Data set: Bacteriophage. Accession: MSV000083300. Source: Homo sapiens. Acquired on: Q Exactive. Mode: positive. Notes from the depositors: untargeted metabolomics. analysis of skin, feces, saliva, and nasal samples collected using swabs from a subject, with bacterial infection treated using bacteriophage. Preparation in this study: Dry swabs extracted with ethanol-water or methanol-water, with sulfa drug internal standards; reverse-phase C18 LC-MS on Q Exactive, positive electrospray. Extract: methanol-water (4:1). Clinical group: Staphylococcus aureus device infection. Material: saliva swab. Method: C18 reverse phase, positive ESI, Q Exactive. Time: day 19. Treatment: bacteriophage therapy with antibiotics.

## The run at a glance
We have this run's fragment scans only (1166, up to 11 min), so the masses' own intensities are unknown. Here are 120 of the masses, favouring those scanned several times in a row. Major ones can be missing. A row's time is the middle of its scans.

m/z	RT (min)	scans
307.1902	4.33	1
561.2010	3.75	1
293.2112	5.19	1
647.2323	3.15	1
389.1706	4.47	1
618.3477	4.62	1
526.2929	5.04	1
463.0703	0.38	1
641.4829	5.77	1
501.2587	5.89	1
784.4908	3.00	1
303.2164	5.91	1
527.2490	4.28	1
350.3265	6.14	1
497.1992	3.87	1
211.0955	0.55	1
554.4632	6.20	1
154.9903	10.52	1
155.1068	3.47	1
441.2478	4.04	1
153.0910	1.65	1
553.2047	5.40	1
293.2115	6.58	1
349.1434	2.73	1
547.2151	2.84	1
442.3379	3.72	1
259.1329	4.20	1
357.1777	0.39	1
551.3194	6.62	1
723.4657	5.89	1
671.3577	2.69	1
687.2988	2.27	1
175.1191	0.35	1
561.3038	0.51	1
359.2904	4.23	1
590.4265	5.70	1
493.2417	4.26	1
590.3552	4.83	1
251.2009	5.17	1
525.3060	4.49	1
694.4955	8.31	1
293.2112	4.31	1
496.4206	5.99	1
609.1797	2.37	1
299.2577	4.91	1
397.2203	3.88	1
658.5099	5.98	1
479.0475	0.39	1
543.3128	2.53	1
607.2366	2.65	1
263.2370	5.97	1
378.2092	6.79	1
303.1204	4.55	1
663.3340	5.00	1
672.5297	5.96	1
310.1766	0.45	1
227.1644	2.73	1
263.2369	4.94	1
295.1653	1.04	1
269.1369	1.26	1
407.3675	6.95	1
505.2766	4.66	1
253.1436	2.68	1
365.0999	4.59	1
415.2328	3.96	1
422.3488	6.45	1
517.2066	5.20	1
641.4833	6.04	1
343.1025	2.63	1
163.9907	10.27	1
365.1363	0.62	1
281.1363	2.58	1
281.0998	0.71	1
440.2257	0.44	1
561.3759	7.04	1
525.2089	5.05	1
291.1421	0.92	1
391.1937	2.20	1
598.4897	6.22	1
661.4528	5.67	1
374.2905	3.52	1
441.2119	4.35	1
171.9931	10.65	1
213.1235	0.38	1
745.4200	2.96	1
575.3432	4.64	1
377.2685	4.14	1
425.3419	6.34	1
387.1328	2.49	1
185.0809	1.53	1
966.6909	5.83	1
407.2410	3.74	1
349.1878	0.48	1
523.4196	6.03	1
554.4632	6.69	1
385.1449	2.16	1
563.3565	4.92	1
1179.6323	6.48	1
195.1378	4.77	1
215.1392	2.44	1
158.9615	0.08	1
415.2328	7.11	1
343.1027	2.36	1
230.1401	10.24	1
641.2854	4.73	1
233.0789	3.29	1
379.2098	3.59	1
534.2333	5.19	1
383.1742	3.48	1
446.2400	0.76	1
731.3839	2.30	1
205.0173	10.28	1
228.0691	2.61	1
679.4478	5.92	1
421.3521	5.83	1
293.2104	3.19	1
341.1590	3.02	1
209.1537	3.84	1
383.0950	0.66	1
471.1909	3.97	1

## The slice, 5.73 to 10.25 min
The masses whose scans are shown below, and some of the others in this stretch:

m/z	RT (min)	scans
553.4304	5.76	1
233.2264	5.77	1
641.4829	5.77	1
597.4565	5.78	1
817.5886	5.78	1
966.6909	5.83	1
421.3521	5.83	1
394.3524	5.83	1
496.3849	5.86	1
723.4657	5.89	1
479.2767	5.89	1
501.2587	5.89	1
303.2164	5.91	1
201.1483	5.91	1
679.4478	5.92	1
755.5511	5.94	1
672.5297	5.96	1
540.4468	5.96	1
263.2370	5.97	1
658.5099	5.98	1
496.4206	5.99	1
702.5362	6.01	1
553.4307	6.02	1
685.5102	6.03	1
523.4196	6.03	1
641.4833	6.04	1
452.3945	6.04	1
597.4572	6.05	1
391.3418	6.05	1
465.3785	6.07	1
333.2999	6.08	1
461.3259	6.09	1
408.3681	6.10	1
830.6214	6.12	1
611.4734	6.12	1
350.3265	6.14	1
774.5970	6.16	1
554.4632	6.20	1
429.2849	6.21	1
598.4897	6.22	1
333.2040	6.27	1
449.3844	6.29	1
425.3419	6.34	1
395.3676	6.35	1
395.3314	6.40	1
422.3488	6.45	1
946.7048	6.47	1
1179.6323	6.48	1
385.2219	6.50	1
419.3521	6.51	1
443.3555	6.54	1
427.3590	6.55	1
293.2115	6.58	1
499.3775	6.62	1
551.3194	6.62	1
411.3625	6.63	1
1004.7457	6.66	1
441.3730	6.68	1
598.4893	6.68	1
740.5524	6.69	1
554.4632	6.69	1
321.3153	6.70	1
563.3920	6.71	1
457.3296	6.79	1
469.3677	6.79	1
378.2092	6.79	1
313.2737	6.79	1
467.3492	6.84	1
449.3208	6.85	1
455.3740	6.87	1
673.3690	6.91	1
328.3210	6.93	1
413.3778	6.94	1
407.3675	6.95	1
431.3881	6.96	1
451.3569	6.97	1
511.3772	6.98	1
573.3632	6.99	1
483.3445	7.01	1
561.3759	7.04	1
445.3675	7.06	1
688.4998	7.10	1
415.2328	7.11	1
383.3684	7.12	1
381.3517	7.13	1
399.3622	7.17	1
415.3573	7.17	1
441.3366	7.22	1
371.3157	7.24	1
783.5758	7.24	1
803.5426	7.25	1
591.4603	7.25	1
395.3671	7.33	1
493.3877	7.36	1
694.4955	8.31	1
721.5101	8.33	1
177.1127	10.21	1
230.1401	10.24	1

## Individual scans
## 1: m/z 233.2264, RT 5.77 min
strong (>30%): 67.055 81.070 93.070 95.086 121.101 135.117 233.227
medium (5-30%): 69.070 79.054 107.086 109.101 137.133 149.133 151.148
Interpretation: Fragment formulas: 135.117 C10H15+, 121.101 C9H13+. Ion formula C17H29+; adduct and structure open.

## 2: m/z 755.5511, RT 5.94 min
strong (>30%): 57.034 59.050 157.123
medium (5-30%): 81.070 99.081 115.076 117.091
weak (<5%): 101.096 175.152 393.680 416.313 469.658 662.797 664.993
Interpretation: Tentative composition C39H79O13+. This ion alone may not settle the call.

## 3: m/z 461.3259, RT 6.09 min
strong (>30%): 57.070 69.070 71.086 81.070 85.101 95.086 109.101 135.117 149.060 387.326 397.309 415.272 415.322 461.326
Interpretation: Fragments: 415.322 C27H43O3+, 95.086 C7H11+, 71.086 C5H11+. Tentative composition C28H45O5+.

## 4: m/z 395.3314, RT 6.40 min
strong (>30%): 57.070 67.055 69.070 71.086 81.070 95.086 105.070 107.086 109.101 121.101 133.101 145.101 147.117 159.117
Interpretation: Tentative composition C28H43O+. This ion alone may not settle the call.

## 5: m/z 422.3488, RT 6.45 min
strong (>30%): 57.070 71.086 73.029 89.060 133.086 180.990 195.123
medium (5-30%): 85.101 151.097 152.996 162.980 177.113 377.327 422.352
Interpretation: Assigned product ions: 195.123 C8H19O5+, 73.029 C3H5O2+. Likely formula C22H44O6 ([M+NH4]+, ion C22H48NO6+). Class: Carboxylic acids and derivatives.
Possible structures for C22H44O6 [M+NH4]+ (probability):
  0.20 CCCCCCCCCCCCCOCCOCCOCCOCCOC=O (in silico)
  0.80 something else

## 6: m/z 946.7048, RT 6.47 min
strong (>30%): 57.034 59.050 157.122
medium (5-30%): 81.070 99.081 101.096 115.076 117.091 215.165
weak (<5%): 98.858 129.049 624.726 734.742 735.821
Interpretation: Low-mass fragments fit 157.122 C9H17O2+, 115.076 C6H11O2+, 99.081 C6H11O+, 59.050 C3H7O+, 57.034 C3H5O+.

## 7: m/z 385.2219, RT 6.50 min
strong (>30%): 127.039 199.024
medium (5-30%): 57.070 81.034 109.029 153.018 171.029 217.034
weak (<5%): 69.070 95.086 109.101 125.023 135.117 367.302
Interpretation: Assigned product ions: 217.034 C8H9O7+, 199.024 C8H7O6+, 171.029 C7H7O5+, 127.039 C6H7O3+. Level 3: related to the [M+H]+ ion of Dodecyl gallate, CCCCCCCCCCCCOC(=O)c1cc(O)c(O)c(O)c1, with +CH2O2 (+46.0055 Da). Ion C20H33O7+, neutral C20H32O7. The formula is firmer than the structure.

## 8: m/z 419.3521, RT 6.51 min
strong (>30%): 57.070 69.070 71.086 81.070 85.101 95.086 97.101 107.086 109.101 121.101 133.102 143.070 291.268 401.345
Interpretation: Fragment formulas: 95.086 C7H11+, 81.070 C6H9+. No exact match. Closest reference: Cholestan-3-One, CC(C)CCCC(C)C1CCC2C3CCC4CC(=O)CCC4(C)C3CCC12C ([M+H]+ 387.3621), shifted by +31.9898 (+O2). Formula C27H46O3, [M+H]+. The link is tentative.

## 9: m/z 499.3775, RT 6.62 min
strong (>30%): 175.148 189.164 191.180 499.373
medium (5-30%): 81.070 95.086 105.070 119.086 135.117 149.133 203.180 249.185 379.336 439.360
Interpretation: Peaks explained: 191.180 C14H23+, 189.164 C14H21+, 175.148 C13H19+. Ion formula C32H51O4+; adduct and structure open. Class: Prenol lipids.

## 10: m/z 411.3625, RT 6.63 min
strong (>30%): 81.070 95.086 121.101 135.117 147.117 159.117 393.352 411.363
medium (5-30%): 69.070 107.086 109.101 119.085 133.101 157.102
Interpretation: Fragments: 393.352 C29H45+, 147.117 C11H15+, 135.117 C10H15+, 121.101 C9H13+, 95.086 C7H11+, 81.070 C6H9+. Level 3: related to the [M+H]+ ion of ergocalciferol, C=C1CCC(O)CC1=CC=C1CCCC2(C)C1CCC2C(C)C=CC(C)C(C)C, with +CH2 (+14.0157 Da). Ion C29H47O+, neutral C29H46O. Reads as one more CH2 (methylated form or homolog). The link is tentative.

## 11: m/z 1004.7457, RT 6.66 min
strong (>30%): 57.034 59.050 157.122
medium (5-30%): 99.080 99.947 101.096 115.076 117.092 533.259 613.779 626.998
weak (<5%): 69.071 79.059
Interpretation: Low-mass fragments fit 157.122 C9H17O2+, 115.076 C6H11O2+, 99.080 C6H11O+, 59.050 C3H7O+, 57.034 C3H5O+.

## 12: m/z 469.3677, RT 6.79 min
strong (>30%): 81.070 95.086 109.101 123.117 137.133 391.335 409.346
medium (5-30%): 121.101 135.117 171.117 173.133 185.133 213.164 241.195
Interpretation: Assigned product ions: 137.133 C10H17+, 95.086 C7H11+, 81.070 C6H9+. Ion formula C31H49O3+; adduct and structure open.

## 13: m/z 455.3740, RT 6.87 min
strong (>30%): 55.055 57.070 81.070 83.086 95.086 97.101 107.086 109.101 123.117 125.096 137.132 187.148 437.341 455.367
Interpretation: Assigned ions: 97.101 C7H13+, 95.086 C7H11+, 81.070 C6H9+. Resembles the [M+H]+ spectrum of MG 24:1 (m/z 441.3938); the precursor differs by +O -H2. That gives C27H50O5 ([M+H]+). Suggests CH2 oxidized to a carbonyl. The link is tentative.

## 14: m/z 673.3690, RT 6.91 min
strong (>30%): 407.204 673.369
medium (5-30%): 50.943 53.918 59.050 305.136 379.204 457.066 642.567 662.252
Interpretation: Ranked ion formulas (unconfirmed): C39H54NaO8+, score 0.09.

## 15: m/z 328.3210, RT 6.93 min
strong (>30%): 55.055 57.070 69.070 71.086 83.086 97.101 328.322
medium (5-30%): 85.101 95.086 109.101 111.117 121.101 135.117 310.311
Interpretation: Peaks explained: 97.101 C7H13+, 83.086 C6H11+, 69.070 C5H9+, 57.070 C4H9+. Likely formula C20H41NO2 ([M+H]+, ion C20H42NO2+). Class: Fatty Acyls.

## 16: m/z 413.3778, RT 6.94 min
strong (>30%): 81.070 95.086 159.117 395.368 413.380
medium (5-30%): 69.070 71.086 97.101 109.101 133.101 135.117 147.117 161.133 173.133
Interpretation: Fragments: 395.368 C29H47+, 159.117 C12H15+, 135.117 C10H15+, 133.101 C10H13+, 95.086 C7H11+, 81.070 C6H9+. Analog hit: 7alpha-Hydroxycholesterol | CC(C)CCCC(C)C1CCC2C3C(O)C=C4CC(O)CCC4(C)C3CCC12C | [M+H-H2O]+ | delta +28.0313 | +C2H4. Ion formula C29H49O+.

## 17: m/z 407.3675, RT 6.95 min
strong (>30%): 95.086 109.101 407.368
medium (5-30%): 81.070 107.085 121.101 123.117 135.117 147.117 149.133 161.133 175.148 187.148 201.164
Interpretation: Assigned product ions: 109.101 C8H13+, 95.086 C7H11+, 81.070 C6H9+. Ion formula C30H47+; adduct and structure open.

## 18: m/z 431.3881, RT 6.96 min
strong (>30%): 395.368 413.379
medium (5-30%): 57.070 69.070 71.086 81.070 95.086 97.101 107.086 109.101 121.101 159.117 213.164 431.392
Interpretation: Fragment formulas: 413.379 C29H49O+, 395.368 C29H47+, 159.117 C12H15+, 109.101 C8H13+, 95.086 C7H11+, 71.086 C5H11+. Likely formula C29H50O2 ([M+H]+, ion C29H51O2+). Class: Steroids and steroid derivatives.
Possible structures for C29H50O2 [M+H]+ (probability):
  0.19 Stigmast-4-ene-3,6-diol, CCC(CCC(C)C1CCC2C3CC(O)C4=CC(O)CCC4(C)C3CCC12C)C(C)C
  0.04 CCC(CCC(C)C1CCC2C3CC4OC45CC(O)CCC5(C)C3CCC12C)C(C)C
  0.04 24-Ethylcholest-14-ene-3,16-diol, CCC(CCC(C)C1C(O)C=C2C3CCC4CC(O)CCC4(C)C3CCC21C)C(C)C
  0.73 something else

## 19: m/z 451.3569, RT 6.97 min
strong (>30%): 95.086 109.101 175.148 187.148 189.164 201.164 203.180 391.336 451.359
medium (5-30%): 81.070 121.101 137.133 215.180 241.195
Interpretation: Assigned ions: 391.336 C29H43+, 203.180 C15H23+, 201.164 C15H21+, 187.148 C14H19+, 109.101 C8H13+, 95.086 C7H11+. Ion formula C31H47O2+; adduct and structure open. Class: Prenol lipids.

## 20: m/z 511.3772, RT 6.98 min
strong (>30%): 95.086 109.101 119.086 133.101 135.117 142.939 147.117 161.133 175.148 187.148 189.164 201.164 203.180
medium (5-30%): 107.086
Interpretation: Assigned ions: 203.180 C15H23+, 201.164 C15H21+, 187.148 C14H19+, 175.148 C13H19+. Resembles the [M+H-H2O]+ spectrum of 4,5,9,9,13,20,20-heptamethyl-24-oxahexacyclo[17.3.2.0<1,18>.0<4,17>.0<5,14>.0< 8,13>]tetracos-10-yl acetate (CC(=O)OC1CCC2(C)C(CCC3(C)C2CCC2C4C5OCC4(CCC5(C)C)CCC23C)C1(C)C, m/z 467.3884); the precursor differs by +CO2. That gives C33H51O4+. Treat the relationship as a lead only.

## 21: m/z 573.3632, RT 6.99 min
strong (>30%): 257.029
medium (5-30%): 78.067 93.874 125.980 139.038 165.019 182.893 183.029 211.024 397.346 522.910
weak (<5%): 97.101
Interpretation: Peaks explained: 257.029 C10H9O8+, 211.024 C9H7O6+, 183.029 C8H7O5+, 165.019 C8H5O4+. Tentative composition C30H53O10+.

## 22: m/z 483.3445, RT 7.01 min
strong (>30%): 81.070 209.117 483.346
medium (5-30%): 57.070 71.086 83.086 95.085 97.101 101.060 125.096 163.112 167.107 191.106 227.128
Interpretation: Tentative composition C29H48NaO4+. This ion alone may not settle the call.

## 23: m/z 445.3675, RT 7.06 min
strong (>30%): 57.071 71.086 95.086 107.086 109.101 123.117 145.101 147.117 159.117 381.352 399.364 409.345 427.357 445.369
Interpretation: Assigned product ions: 427.357 C29H47O2+, 109.101 C8H13+, 95.086 C7H11+. Level 3: related to the [M+H-H2O]+ ion of cholestan-6-oxo-3,5-diol (LMST01010126), CC(C)CCCC(C)C1CCC2C3CC(=O)C4(O)CC(O)CCC4(C)C3CCC12C, with +C2H4O (+44.0262 Da). That gives C29H49O3+. The scaffold is a hypothesis.

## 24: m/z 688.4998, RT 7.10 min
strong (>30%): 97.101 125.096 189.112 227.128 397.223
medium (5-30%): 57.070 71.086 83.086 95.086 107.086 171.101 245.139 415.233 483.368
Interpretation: Assigned product ions: 227.128 C12H19O4+, 125.096 C8H13O+. Tentative composition C37H70NO10+.

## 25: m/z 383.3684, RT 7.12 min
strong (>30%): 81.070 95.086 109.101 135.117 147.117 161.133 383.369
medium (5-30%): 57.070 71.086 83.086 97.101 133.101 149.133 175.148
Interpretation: Assigned product ions: 147.117 C11H15+, 135.117 C10H15+. Ion formula C28H47+; adduct and structure open.
Possible structures (probability):
  0.26 Campesterol, CC(C)C(C)CCC(C)C1CCC2C3CC=C4CC(O)CCC4(C)C3CCC12C as [M+H-H2O]+
  0.04 6alpha-hydroxycampestanol, CC(C)C(C)CCC(C)C1CCC2C3CC(O)C4CC(O)CCC4(C)C3CCC12C as [M+H-2H2O]+
  0.70 something else

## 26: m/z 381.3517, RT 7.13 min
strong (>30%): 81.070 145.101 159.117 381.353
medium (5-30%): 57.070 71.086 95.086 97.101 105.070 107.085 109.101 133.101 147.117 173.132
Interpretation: Assigned product ions: 159.117 C12H15+, 147.117 C11H15+, 145.101 C11H13+, 133.101 C10H13+, 95.086 C7H11+, 81.070 C6H9+. Ion formula C28H45+; adduct and structure open. Class: Steroids and steroid derivatives.

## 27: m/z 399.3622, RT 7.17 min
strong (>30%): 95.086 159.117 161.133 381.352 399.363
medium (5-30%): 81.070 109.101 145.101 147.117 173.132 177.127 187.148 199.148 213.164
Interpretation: Ion formula C28H47O+; adduct and structure open.
Possible structures (probability):
  0.09 ergosta-5,7-dien-3betabeta-ol, CC(C)C(C)CCC(C)C1CCC2C3=CC=C4CC(O)CCC4(C)C3CCC21C as [M+H]+
  0.03 CC(C)C(C)CCC(C)C1CCC2C3C(O)C(O)C4CC(O)CCC4(C)C3CCC12C as [M+H-2H2O]+ (in silico)
  0.88 something else

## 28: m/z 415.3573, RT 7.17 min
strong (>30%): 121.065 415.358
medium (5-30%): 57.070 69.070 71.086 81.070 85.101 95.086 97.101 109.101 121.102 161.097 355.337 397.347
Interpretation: Fragments: 397.347 C28H45O+, 121.065 C8H9O+, 109.101 C8H13+, 95.086 C7H11+. Likely formula C28H46O2 ([M+H]+, ion C28H47O2+). Class: Steroids and steroid derivatives.

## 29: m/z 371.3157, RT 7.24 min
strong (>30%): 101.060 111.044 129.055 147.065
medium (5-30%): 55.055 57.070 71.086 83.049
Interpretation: Level 2: Di(2-ethylhexyl) adipate | C22H42O4 | [M+H]+ | CCCCC(CC)COC(=O)CCCCC(=O)OCC(CC)CCCC. Compound class: Lipids and lipid-like molecules > Fatty Acyls.

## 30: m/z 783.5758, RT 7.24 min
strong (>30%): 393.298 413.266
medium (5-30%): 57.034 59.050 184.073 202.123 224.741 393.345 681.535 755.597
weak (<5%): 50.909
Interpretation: Assigned product ions: 413.266 C24H38NaO4+, 393.298 C22H42NaO4+. Likely formula C46H80O8 ([M+Na]+, ion C46H80NaO8+).

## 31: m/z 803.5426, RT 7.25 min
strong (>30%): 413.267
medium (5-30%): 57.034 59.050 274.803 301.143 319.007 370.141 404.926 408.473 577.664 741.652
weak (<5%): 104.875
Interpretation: Peaks explained: 413.267 C24H38NaO4+, 301.143 C18H21O4+, 59.050 C3H7O+, 57.034 C3H5O+. Tentative composition C48H76NaO8+.

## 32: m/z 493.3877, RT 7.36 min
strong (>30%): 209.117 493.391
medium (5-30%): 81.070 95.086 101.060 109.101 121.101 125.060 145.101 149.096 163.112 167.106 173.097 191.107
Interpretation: Ranked ion formulas (unconfirmed): C30H53O5+, score 0.48. Low-mass fragments fit 149.096 C10H13O+, 125.060 C7H9O2+, 121.101 C9H13+, 109.101 C8H13+, 81.070 C6H9+.

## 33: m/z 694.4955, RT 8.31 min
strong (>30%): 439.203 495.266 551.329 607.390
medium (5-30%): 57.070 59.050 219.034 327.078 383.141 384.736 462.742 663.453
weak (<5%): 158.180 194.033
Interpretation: Losses from the precursor: CH5N to 663.453. Low-mass fragments fit 57.070 C4H9+.

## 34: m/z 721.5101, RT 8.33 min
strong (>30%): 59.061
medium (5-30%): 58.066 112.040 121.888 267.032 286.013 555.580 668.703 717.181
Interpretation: Low-mass fragments fit 59.061 C2H7N2+, 58.066 C3H8N+.

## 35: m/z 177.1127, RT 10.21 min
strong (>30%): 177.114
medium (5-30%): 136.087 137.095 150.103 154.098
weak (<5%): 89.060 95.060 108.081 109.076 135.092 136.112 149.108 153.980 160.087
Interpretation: Fragment formulas: 150.103 C8H12N3+, 136.087 C7H10N3+, 135.092 C8H11N2+. Ion formula C9H13N4+; adduct and structure open.

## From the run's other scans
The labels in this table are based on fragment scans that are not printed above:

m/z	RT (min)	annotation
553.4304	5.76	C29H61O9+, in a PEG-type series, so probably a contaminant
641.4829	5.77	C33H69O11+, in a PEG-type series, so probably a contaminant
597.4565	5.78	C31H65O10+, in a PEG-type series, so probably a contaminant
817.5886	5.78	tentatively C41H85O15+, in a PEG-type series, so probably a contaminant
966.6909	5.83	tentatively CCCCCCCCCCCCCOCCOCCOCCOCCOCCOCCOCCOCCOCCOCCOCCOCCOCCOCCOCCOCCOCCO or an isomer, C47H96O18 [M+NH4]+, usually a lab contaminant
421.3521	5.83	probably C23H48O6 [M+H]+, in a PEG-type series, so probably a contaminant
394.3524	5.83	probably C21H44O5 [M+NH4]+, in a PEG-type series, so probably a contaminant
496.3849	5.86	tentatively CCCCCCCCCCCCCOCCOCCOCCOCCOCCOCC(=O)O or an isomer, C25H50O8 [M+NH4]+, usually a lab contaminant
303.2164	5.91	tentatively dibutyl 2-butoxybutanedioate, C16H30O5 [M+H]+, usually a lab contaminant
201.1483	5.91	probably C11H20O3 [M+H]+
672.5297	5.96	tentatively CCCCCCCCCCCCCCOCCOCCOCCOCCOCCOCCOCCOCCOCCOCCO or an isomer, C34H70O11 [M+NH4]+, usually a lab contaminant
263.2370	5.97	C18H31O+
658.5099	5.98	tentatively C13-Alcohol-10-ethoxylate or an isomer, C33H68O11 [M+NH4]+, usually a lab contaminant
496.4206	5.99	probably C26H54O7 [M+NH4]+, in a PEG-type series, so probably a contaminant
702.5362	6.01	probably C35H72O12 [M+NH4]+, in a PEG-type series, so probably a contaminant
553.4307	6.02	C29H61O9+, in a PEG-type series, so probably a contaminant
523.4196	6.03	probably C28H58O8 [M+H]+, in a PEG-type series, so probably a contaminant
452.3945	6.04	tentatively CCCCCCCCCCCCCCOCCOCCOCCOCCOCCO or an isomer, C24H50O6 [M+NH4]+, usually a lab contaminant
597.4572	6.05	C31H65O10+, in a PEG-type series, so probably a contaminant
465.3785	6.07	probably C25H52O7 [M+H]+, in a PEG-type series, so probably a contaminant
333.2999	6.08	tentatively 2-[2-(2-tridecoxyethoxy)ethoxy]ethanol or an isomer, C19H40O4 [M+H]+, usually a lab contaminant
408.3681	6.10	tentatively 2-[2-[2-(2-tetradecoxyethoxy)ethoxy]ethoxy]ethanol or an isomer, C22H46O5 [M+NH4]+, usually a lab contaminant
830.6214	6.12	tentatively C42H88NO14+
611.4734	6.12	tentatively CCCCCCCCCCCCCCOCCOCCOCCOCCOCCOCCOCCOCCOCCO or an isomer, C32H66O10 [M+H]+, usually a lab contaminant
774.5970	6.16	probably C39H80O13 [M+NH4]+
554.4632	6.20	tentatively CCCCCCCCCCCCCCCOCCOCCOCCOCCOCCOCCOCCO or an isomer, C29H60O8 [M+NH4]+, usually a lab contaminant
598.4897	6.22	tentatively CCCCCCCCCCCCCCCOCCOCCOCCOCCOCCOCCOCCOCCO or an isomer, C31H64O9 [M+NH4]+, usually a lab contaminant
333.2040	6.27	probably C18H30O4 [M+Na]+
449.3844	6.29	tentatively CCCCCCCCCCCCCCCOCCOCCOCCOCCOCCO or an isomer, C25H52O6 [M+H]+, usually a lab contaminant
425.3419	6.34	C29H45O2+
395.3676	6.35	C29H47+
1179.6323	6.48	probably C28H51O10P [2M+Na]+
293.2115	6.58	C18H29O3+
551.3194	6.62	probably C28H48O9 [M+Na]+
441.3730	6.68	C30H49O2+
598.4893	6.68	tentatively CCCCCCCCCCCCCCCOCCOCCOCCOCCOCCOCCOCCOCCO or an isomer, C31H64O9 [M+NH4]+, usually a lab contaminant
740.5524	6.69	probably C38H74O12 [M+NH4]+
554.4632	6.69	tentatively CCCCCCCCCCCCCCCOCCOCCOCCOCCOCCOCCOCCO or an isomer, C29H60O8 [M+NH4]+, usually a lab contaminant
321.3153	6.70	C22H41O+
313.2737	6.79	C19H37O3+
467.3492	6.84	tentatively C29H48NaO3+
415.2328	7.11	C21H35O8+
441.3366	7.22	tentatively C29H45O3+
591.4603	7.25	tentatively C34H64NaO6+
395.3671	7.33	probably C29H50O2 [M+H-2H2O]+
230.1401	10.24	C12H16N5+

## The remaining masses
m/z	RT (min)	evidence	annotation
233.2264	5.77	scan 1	C17H29+
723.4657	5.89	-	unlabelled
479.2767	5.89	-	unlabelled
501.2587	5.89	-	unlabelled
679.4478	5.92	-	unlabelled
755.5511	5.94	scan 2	tentatively C39H79O13+
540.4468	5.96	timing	probably [M+NH4]+ of the molecule that gives 523.4196 (C28H58O8), in a PEG-type series, so probably a contaminant
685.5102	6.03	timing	probably [M+H]+ of the molecule that gives 702.5362 (C35H72O12), in a PEG-type series, so probably a contaminant
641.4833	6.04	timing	probably [M+H]+ of the molecule that gives 658.5099 (tentatively C13-Alcohol-10-ethoxylate or an isomer), usually a lab contaminant
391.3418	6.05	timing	probably [M+H]+ of the molecule that gives 408.3681 (C22H46O5), usually a lab contaminant
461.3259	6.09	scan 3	tentatively C28H45O5+
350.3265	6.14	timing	probably [M+NH4]+ of the molecule that gives 333.2999 (tentatively 2-[2-(2-tridecoxyethoxy)ethoxy]ethanol or an isomer), usually a lab contaminant
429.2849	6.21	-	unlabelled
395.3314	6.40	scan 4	tentatively C28H43O+
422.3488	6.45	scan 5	probably C22H44O6 [M+NH4]+
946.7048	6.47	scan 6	unlabelled
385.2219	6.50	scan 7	probably C20H32O7 [M+H]+
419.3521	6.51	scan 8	probably C27H46O3 [M+H]+
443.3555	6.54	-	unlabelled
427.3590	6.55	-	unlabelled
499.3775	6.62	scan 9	C32H51O4+
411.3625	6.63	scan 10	probably C29H46O [M+H]+
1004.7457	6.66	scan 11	unlabelled
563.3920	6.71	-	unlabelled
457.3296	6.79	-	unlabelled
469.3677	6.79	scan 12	C31H49O3+
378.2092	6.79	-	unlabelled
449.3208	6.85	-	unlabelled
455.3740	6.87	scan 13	probably C27H50O5 [M+H]+
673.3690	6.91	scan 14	unlabelled
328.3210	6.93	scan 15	probably C20H41NO2 [M+H]+
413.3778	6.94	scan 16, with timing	probably [M+H-H2O]+ of the molecule that gives 431.3881 (C29H50O2)
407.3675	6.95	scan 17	C30H47+
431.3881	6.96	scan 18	probably C29H50O2 [M+H]+
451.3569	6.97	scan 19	C31H47O2+
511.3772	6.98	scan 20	C33H51O4+
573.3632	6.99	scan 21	tentatively C30H53O10+
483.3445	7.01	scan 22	tentatively C29H48NaO4+
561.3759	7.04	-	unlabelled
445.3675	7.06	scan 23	C29H49O3+
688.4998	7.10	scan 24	tentatively C37H70NO10+
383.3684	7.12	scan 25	C28H47+
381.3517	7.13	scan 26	C28H45+
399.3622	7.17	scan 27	C28H47O+
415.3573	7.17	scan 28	probably C28H46O2 [M+H]+
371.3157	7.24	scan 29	putatively Di(2-ethylhexyl) adipate, C22H42O4 [M+H]+, usually a lab contaminant
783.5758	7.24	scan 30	probably C46H80O8 [M+Na]+
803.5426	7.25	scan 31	tentatively C48H76NaO8+
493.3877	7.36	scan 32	unlabelled
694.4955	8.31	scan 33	unlabelled
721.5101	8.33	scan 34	unlabelled
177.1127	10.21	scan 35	C9H13N4+

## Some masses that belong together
- At 5.98 min, 2 masses probably come from one molecule, tentatively C13-Alcohol-10-ethoxylate or an isomer (C33H68O11), usually a lab contaminant: 658.5099 [M+NH4]+ and 641.4833 [M+H]+.
- At 6.01 min, 2 masses probably come from one molecule, C35H72O12, in a PEG-type series, so probably a contaminant: 702.5362 [M+NH4]+ and 685.5102 [M+H]+.
- At 6.03 min, 2 masses probably come from one molecule, C28H58O8, in a PEG-type series, so probably a contaminant: 523.4196 [M+H]+ and 540.4468 [M+NH4]+.
- At 6.08 min, 2 masses probably come from one molecule, tentatively 2-[2-(2-tridecoxyethoxy)ethoxy]ethanol or an isomer (C19H40O4), usually a lab contaminant: 333.2999 [M+H]+ and 350.3265 [M+NH4]+.
- At 6.10 min, 2 masses probably come from one molecule, tentatively 2-[2-[2-(2-tetradecoxyethoxy)ethoxy]ethoxy]ethanol or an isomer (C22H46O5), usually a lab contaminant: 408.3681 [M+NH4]+ and 391.3418 [M+H]+.
- At 6.96 min, 2 masses probably come from one molecule, C29H50O2: 431.3881 [M+H]+ and 413.3778 [M+H-H2O]+.